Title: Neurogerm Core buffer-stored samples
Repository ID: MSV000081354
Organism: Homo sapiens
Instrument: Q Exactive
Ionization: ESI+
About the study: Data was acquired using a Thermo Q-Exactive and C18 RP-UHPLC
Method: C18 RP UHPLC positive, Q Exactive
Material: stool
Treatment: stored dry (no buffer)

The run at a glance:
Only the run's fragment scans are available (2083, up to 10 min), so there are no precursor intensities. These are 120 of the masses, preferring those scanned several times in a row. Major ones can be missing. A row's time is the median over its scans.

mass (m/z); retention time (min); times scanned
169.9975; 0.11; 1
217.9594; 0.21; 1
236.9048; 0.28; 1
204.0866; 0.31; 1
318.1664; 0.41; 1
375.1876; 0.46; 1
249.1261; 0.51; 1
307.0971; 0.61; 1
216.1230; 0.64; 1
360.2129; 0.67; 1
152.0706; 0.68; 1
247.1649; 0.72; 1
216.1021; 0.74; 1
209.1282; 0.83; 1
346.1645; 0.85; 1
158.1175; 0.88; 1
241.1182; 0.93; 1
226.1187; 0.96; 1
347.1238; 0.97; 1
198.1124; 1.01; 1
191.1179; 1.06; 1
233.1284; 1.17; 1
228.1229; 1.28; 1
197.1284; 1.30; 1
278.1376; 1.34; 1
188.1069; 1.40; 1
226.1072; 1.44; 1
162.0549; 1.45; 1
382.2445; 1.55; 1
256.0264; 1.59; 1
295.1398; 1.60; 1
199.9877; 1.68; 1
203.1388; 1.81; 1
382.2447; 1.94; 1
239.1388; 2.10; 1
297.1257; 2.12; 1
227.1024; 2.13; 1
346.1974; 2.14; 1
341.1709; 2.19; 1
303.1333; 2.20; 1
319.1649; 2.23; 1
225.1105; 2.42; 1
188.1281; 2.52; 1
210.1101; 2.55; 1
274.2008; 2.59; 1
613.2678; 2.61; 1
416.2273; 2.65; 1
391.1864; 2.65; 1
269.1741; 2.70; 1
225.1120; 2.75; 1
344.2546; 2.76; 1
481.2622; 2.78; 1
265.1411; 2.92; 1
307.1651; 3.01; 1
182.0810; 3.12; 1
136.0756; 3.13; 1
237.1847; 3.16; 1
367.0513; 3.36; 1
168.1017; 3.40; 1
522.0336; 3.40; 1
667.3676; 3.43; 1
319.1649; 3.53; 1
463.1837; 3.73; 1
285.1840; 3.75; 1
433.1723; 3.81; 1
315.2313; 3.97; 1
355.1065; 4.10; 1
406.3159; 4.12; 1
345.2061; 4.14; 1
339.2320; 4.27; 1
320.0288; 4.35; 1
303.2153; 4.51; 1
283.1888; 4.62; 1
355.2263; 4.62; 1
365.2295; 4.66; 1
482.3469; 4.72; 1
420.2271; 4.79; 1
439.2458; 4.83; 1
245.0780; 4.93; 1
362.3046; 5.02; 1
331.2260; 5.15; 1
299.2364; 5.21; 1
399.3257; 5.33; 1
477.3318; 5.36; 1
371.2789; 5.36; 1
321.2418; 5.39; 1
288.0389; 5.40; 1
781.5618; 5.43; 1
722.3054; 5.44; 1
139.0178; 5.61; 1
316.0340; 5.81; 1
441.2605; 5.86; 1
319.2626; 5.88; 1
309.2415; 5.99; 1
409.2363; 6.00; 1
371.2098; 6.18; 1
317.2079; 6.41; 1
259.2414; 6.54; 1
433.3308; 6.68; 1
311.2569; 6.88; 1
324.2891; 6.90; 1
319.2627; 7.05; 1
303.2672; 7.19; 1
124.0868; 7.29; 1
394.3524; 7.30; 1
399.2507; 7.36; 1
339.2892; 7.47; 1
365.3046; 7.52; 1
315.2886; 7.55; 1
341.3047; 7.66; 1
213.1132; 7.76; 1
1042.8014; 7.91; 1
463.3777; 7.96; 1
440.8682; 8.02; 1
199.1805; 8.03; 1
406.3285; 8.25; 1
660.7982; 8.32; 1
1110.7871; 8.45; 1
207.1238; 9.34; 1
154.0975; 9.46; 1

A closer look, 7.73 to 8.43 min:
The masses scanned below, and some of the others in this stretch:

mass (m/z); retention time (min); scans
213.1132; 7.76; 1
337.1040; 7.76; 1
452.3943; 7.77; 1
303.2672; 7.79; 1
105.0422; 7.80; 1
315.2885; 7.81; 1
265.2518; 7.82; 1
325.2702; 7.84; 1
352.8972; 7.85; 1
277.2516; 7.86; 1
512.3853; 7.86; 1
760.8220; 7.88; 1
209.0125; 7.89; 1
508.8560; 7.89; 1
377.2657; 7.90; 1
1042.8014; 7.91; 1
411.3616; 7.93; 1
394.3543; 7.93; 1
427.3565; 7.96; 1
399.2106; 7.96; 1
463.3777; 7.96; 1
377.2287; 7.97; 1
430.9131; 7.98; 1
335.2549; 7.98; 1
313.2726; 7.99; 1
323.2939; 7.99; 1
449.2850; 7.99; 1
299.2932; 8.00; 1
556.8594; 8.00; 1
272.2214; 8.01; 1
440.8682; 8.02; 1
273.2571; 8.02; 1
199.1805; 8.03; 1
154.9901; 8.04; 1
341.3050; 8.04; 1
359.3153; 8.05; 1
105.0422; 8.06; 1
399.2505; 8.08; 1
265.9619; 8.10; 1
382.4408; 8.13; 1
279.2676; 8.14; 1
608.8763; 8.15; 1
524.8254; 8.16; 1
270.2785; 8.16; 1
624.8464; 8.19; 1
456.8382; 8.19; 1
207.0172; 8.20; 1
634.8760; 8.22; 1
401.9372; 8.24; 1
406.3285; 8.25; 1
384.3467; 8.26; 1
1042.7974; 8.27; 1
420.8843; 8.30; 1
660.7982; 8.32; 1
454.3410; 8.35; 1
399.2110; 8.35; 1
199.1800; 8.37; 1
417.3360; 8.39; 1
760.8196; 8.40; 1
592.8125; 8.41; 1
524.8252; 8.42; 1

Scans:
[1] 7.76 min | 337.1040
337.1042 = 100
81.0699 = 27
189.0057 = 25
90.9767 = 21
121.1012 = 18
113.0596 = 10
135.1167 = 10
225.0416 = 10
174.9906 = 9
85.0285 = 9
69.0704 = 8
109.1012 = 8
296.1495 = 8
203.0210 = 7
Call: Tentative composition C18H18NaO5+.

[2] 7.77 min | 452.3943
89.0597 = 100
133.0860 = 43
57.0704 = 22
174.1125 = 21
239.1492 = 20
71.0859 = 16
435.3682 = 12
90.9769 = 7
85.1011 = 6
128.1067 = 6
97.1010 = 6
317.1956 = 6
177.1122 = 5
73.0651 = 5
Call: The ion is C24H54NO6+. Class: Organooxygen compounds.
Assigned peaks:
  m/z 435.3682 C24H51O6+
  m/z 239.1492 C10H23O6+
  m/z 174.1125 C8H16NO3+
  m/z 97.1010 C7H13+
  m/z 85.1011 C6H13+
  m/z 73.0651 C4H9O+
  m/z 71.0859 C5H11+
  m/z 57.0704 C4H9+

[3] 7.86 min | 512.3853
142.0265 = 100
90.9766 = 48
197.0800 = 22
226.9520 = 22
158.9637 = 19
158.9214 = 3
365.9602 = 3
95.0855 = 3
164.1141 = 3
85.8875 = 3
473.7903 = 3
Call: Tentative composition C29H55NO4P+.

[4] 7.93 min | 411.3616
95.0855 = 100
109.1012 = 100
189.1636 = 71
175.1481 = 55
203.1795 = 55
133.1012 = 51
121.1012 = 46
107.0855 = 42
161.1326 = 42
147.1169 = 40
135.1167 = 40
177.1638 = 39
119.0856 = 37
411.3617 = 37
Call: The ion is C29H47O+. Class: Prenol lipids.
Assigned peaks:
  m/z 411.3617 precursor
  m/z 203.1795 C15H23+
  m/z 189.1636 C14H21+
  m/z 177.1638 C13H21+
  m/z 175.1481 C13H19+
  m/z 161.1326 C12H17+
  m/z 147.1169 C11H15+
  m/z 135.1167 C10H15+
  m/z 133.1012 C10H13+
  m/z 121.1012 C9H13+
  m/z 119.0856 C9H11+
  m/z 109.1012 C8H13+
  m/z 107.0855 C8H11+
  m/z 95.0855 C7H11+

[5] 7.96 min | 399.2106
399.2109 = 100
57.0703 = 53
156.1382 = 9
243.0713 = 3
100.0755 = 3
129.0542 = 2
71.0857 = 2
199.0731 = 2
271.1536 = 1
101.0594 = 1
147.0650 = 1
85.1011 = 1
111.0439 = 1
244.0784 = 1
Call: Small ions: 156.1382 C9H18NO+, 57.0703 C4H9+. Tentative formulas, best first: C19H31N2O7+ 0.08. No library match.

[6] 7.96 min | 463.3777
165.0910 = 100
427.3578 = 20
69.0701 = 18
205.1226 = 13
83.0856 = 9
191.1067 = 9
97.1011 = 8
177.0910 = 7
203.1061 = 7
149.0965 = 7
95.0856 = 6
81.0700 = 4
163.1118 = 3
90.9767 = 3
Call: [M+H]+ of C29H50O4; a weak lead is Cc1c(C)c2c(c(C)c1O)CCC(C)(CCCC(C)CCCC(C)(O)CCCC(C)(C)O)O2 or something close to it. Class: Prenol lipids.
Structure candidates for C29H50O4 [M+H]+, most likely first:
  0.15 Cc1c(C)c2c(c(C)c1O)CCC(C)(CCCC(C)CCCC(C)(O)CCCC(C)(C)O)O2
  0.05 Cc1c(C)c2c(c(C)c1O)CCC(C)(CCCC(C)CC(O)CC(C)CCCC(C)(C)O)O2
  0.80 none of these
Assigned peaks:
  m/z 427.3578 C29H47O2+
  m/z 205.1226 C13H17O2+
  m/z 203.1061 C13H15O2+
  m/z 191.1067 C12H15O2+
  m/z 177.0910 C11H13O2+
  m/z 165.0910 C10H13O2+
  m/z 149.0965 C10H13O+
  m/z 97.1011 C7H13+
  m/z 95.0856 C7H11+
  m/z 83.0856 C6H11+
  m/z 69.0701 C5H9+

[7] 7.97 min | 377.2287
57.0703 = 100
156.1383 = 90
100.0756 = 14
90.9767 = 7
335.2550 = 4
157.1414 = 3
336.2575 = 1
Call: Small ions: 156.1383 C9H18NO+, 100.0756 C5H10NO+, 57.0703 C4H9+. Tentative formulas, best first: C17H33N2O7+ 0.14. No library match.

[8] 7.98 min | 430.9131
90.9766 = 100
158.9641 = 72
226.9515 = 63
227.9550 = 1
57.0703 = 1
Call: Likely salt cluster ion.

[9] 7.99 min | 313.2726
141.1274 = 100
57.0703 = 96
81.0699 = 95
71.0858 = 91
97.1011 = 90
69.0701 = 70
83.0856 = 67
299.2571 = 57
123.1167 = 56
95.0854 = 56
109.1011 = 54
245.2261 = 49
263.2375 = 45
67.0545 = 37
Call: Likely formula C19H36O3 ([M+H]+, ion C19H37O3+). Class: Fatty Acyls.
Structure candidates for C19H36O3 [M+H]+, most likely first:
  0.27 Methyl 10-oxooctadecanoate, CCCCCCCCC(=O)CCCCCCCCC(=O)OC
  0.73 none of these
Assigned peaks:
  m/z 299.2571 C18H35O3+
  m/z 263.2375 C18H31O+
  m/z 245.2261 C18H29+
  m/z 141.1274 C9H17O+
  m/z 123.1167 C9H15+
  m/z 109.1011 C8H13+
  m/z 97.1011 C7H13+
  m/z 95.0854 C7H11+
  m/z 83.0856 C6H11+
  m/z 81.0699 C6H9+
  m/z 71.0858 C5H11+
  m/z 69.0701 C5H9+
  m/z 67.0545 C5H7+
  m/z 57.0703 C4H9+

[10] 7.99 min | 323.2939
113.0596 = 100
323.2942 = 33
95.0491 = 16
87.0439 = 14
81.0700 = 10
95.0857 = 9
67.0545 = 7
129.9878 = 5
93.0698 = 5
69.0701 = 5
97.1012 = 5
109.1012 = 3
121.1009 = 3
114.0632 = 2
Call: Likely formula C21H38O2 ([M+H]+, ion C21H39O2+).
Structure candidates for C21H38O2 [M+H]+, most likely first:
  0.18 pentadecyl (2E,4E)-hexa-2,4-dienoate, CC=CC=CC(=O)OCCCCCCCCCCCCCCC
  0.82 none of these
Assigned peaks:
  m/z 323.2942 precursor
  m/z 113.0596 C6H9O2+
  m/z 97.1012 C7H13+
  m/z 95.0857 C7H11+
  m/z 95.0491 C6H7O+
  m/z 93.0698 C7H9+
  m/z 87.0439 C4H7O2+
  m/z 81.0700 C6H9+
  m/z 69.0701 C5H9+
  m/z 67.0545 C5H7+

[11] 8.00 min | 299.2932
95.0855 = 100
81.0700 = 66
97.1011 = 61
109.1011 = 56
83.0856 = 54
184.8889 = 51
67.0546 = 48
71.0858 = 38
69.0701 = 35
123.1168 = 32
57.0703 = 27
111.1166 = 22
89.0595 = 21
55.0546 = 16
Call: Likely formula C19H38O2 ([M+H]+, ion C19H39O2+).
Assigned peaks:
  m/z 123.1168 C9H15+
  m/z 111.1166 C8H15+
  m/z 109.1011 C8H13+
  m/z 97.1011 C7H13+
  m/z 95.0855 C7H11+
  m/z 83.0856 C6H11+
  m/z 81.0700 C6H9+
  m/z 71.0858 C5H11+
  m/z 69.0701 C5H9+
  m/z 67.0546 C5H7+
  m/z 57.0703 C4H9+
  m/z 55.0546 C4H7+

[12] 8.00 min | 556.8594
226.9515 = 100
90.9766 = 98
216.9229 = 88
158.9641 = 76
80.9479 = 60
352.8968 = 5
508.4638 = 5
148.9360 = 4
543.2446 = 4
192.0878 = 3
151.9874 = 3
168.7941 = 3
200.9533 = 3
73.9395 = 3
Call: Likely inorganic or metal-containing ion.

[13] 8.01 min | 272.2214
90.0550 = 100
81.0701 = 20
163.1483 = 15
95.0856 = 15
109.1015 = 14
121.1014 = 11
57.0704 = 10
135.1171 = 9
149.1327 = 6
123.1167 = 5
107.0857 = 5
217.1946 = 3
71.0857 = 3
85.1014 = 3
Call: [M+H]+ of C15H29NO3; probably 2-(dodecanoylamino)propanoic acid, CCCCCCCCCCCC(=O)NC(C)C(=O)O or a near isomer. Class: Carboxylic acids and derivatives.
Structure candidates for C15H29NO3 [M+H]+, most likely first:
  0.19 2-(dodecanoylamino)propanoic acid, CCCCCCCCCCCC(=O)NC(C)C(=O)O
  0.17 N-Dodecanoyl-N-methylglycine, CCCCCCCCCCCC(=O)N(C)CC(=O)O
  0.64 none of these
Assigned peaks:
  m/z 163.1483 C12H19+
  m/z 149.1327 C11H17+
  m/z 135.1171 C10H15+
  m/z 123.1167 C9H15+
  m/z 121.1014 C9H13+
  m/z 109.1015 C8H13+
  m/z 107.0857 C8H11+
  m/z 95.0856 C7H11+
  m/z 90.0550 C3H8NO2+
  m/z 81.0701 C6H9+
  m/z 57.0704 C4H9+

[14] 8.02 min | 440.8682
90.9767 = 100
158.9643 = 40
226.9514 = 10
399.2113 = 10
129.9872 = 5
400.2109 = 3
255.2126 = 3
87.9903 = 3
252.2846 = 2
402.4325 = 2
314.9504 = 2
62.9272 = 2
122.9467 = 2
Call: Likely inorganic or metal-containing ion.

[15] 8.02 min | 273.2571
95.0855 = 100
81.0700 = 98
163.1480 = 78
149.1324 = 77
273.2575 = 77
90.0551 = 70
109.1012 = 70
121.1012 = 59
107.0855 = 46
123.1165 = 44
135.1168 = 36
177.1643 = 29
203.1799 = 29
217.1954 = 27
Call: The ion is C20H33+.
Assigned peaks:
  m/z 273.2575 precursor
  m/z 217.1954 C16H25+
  m/z 203.1799 C15H23+
  m/z 177.1643 C13H21+
  m/z 163.1480 C12H19+
  m/z 149.1324 C11H17+
  m/z 135.1168 C10H15+
  m/z 123.1165 C9H15+
  m/z 121.1012 C9H13+
  m/z 109.1012 C8H13+
  m/z 107.0855 C8H11+
  m/z 95.0855 C7H11+
  m/z 81.0700 C6H9+

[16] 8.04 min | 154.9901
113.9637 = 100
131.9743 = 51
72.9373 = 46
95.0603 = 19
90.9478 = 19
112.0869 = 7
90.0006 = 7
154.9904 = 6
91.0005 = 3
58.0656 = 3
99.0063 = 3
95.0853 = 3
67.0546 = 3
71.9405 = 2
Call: Likely inorganic or metal-containing ion.

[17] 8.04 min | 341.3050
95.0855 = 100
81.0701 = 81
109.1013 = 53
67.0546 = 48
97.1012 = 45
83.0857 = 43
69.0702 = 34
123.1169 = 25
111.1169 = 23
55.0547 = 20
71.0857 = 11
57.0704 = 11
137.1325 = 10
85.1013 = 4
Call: The ion is C21H41O3+.
Assigned peaks:
  m/z 137.1325 C10H17+
  m/z 123.1169 C9H15+
  m/z 111.1169 C8H15+
  m/z 109.1013 C8H13+
  m/z 97.1012 C7H13+
  m/z 95.0855 C7H11+
  m/z 83.0857 C6H11+
  m/z 81.0701 C6H9+
  m/z 71.0857 C5H11+
  m/z 69.0702 C5H9+
  m/z 67.0546 C5H7+
  m/z 57.0704 C4H9+
  m/z 55.0547 C4H7+

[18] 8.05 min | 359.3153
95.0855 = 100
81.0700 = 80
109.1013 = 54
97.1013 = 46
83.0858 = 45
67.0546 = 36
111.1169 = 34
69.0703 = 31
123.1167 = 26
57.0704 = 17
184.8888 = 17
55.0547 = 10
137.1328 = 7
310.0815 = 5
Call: Likely formula C21H42O4 ([M+H]+, ion C21H43O4+). Class: Fatty Acyls.
Assigned peaks:
  m/z 137.1328 C10H17+
  m/z 123.1167 C9H15+
  m/z 111.1169 C8H15+
  m/z 109.1013 C8H13+
  m/z 97.1013 C7H13+
  m/z 95.0855 C7H11+
  m/z 83.0858 C6H11+
  m/z 81.0700 C6H9+
  m/z 69.0703 C5H9+
  m/z 67.0546 C5H7+
  m/z 57.0704 C4H9+
  m/z 55.0547 C4H7+

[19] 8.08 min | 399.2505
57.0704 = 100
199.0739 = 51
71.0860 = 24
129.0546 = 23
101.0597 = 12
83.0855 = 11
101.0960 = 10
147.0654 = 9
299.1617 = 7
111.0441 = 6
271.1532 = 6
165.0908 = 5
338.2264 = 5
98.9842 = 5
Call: [M+H]+ of C18H39O7P: Tri(butoxyethyl)phosphate, CCCCOCCOP(=O)(OCCOCCCC)OCCOCCCC. Class: Organic phosphoric acids and derivatives. This scan alone may not settle the call.
Structure candidates for C18H39O7P [M+H]+, most likely first:
  0.91 Tri(butoxyethyl)phosphate, CCCCOCCOP(=O)(OCCOCCCC)OCCOCCCC
  0.09 none of these
Assigned peaks:
  m/z 299.1617 C12H28O6P+
  m/z 199.0739 C6H16O5P+
  m/z 165.0908 C10H13O2+
  m/z 147.0654 C6H11O4+
  m/z 129.0546 C6H9O3+
  m/z 111.0441 C6H7O2+
  m/z 101.0960 C6H13O+
  m/z 101.0597 C5H9O2+
  m/z 98.9842 H4O4P+
  m/z 83.0855 C6H11+
  m/z 71.0860 C5H11+
  m/z 57.0704 C4H9+

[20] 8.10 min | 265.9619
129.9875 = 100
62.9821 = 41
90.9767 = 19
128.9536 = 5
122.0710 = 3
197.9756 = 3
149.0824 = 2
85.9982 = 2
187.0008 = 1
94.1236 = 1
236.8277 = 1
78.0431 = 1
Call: Likely inorganic or metal-containing ion.

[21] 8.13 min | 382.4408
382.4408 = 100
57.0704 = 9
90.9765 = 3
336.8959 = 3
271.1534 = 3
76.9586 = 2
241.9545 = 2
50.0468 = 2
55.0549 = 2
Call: Tentative composition C26H56N+.

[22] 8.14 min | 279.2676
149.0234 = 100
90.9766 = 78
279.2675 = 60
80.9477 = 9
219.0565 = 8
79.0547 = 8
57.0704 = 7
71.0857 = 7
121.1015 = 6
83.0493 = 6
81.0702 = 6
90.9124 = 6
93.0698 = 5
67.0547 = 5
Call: The ion is C19H35O+. This scan alone may not settle the call. Much of the strong signal is not assigned to this ion.

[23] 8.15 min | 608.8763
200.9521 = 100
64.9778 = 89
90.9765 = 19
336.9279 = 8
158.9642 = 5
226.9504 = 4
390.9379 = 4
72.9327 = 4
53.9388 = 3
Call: Likely inorganic or metal-containing ion.

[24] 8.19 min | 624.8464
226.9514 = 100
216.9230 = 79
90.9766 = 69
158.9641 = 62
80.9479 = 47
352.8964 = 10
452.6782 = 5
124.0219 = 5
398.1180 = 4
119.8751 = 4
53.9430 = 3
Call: Likely inorganic or metal-containing ion.

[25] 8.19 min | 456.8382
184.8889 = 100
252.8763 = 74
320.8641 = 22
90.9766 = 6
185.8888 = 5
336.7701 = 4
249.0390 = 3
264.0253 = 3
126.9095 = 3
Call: Likely inorganic or metal-containing ion.

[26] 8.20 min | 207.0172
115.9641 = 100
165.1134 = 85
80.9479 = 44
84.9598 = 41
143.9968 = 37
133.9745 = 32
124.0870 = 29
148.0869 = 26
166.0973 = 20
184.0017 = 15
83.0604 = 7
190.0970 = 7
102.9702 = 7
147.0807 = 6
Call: Small ions: 83.0604 C4H7N2+. No confident formula. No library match.

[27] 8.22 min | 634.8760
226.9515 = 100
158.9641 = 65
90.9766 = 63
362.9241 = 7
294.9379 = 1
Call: Likely salt cluster ion.

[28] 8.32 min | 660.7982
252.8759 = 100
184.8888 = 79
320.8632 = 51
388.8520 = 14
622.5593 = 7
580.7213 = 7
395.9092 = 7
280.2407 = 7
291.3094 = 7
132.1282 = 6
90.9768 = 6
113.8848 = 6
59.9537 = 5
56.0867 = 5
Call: Likely inorganic or metal-containing ion.

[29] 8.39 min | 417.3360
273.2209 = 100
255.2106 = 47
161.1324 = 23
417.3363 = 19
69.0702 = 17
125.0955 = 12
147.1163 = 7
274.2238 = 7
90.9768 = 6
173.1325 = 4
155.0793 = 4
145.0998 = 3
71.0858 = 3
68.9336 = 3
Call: Putatively Tigogenin (C27H44O3, [M+H]+): CC1CCC2(OC1)OC1CC3C4CCC5CC(O)CCC5(C)C4CCC3(C)C1C2C A positional isomer or stereoisomer could give the same spectrum. Compound class: Lipids and lipid-like molecules / Prenol lipids.
Assigned peaks:
  m/z 417.3363 precursor
  m/z 273.2209 C19H29O+
  m/z 255.2106 C19H27+
  m/z 173.1325 C13H17+
  m/z 161.1324 C12H17+
  m/z 147.1163 C11H15+
  m/z 125.0955 C8H13O+
  m/z 69.0702 C5H9+

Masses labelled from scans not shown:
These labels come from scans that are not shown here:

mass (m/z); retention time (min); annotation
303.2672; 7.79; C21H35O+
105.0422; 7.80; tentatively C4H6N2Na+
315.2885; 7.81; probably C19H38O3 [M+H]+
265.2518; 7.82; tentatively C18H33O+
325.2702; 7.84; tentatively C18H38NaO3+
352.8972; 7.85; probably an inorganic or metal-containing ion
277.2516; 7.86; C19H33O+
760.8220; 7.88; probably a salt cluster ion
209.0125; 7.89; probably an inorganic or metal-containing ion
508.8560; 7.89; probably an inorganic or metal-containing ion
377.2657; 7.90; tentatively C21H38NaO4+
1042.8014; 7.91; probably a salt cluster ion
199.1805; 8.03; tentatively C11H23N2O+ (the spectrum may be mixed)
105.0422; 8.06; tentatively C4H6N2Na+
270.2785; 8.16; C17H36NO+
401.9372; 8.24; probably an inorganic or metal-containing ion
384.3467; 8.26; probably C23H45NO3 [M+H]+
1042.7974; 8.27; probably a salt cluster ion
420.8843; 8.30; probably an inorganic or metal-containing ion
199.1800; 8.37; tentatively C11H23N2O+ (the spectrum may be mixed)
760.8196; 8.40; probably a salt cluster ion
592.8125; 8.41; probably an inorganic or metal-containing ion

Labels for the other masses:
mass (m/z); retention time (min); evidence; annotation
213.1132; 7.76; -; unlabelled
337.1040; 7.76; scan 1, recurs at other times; tentatively C18H18NaO5+ (perhaps background, or a peak's tail)
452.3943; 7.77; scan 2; C24H54NO6+
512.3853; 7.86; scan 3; tentatively C29H55NO4P+
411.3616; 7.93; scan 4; C29H47O+
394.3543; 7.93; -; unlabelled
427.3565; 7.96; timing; probably [M+H-2H2O]+ of the molecule that gives 463.3777 (C29H50O4)
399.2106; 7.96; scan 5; unlabelled
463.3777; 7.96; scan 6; tentatively Cc1c(C)c2c(c(C)c1O)CCC(C)(CCCC(C)CCCC(C)(O)CCCC(C)(C)O)O2 or an isomer, C29H50O4 [M+H]+
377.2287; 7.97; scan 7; unlabelled
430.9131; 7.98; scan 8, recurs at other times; probably a salt cluster ion (perhaps background, or a peak's tail)
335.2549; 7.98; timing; probably [M+Na]+ of the molecule that gives 313.2726 (C19H36O3)
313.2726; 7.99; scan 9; probably C19H36O3 [M+H]+
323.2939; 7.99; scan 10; probably C21H38O2 [M+H]+
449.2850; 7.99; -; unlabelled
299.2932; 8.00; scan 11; probably C19H38O2 [M+H]+
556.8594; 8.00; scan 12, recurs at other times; probably an inorganic or metal-containing ion (perhaps background, or a peak's tail)
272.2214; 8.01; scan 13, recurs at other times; likely 2-(dodecanoylamino)propanoic acid or an isomer, C15H29NO3 [M+H]+ (perhaps background, or a peak's tail)
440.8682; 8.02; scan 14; probably an inorganic or metal-containing ion
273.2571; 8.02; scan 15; C20H33+
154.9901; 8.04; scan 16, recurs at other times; probably an inorganic or metal-containing ion (perhaps background, or a peak's tail)
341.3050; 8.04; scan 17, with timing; probably [M+H-H2O]+ of the molecule that gives 359.3153 (C21H42O4)
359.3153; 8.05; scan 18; probably C21H42O4 [M+H]+
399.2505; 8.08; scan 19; likely Tri(butoxyethyl)phosphate, C18H39O7P [M+H]+, usually a lab contaminant
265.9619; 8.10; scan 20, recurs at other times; probably an inorganic or metal-containing ion (perhaps background, or a peak's tail)
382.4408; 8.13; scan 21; tentatively C26H56N+
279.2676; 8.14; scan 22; probably C19H35O+ (the spectrum may be mixed)
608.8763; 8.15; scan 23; probably an inorganic or metal-containing ion
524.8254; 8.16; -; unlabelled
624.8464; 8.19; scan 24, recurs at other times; probably an inorganic or metal-containing ion (perhaps background, or a peak's tail)
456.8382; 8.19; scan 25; probably an inorganic or metal-containing ion
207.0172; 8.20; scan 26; unlabelled
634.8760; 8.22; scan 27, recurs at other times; probably a salt cluster ion (perhaps background, or a peak's tail)
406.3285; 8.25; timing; probably [M+Na]+ of the molecule that gives 384.3467 (C23H45NO3)
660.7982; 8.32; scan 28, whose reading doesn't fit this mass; unlabelled
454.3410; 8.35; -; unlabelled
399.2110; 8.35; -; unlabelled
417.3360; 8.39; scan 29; putatively Tigogenin, C27H44O3 [M+H]+
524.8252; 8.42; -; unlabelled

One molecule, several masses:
- At 7.96 min, 2 masses probably come from one molecule, tentatively Cc1c(C)c2c(c(C)c1O)CCC(C)(CCCC(C)CCCC(C)(O)CCCC(C)(C)O)O2 or an isomer (C29H50O4): 463.3777 [M+H]+ and 427.3565 [M+H-2H2O]+.
- At 7.99 min, 2 masses probably come from one molecule, C19H36O3: 313.2726 [M+H]+ and 335.2549 [M+Na]+.
- At 8.05 min, 2 masses probably come from one molecule, C21H42O4: 359.3153 [M+H]+ and 341.3050 [M+H-H2O]+.
- At 8.26 min, 2 masses probably come from one molecule, C23H45NO3: 384.3467 [M+H]+ and 406.3285 [M+Na]+.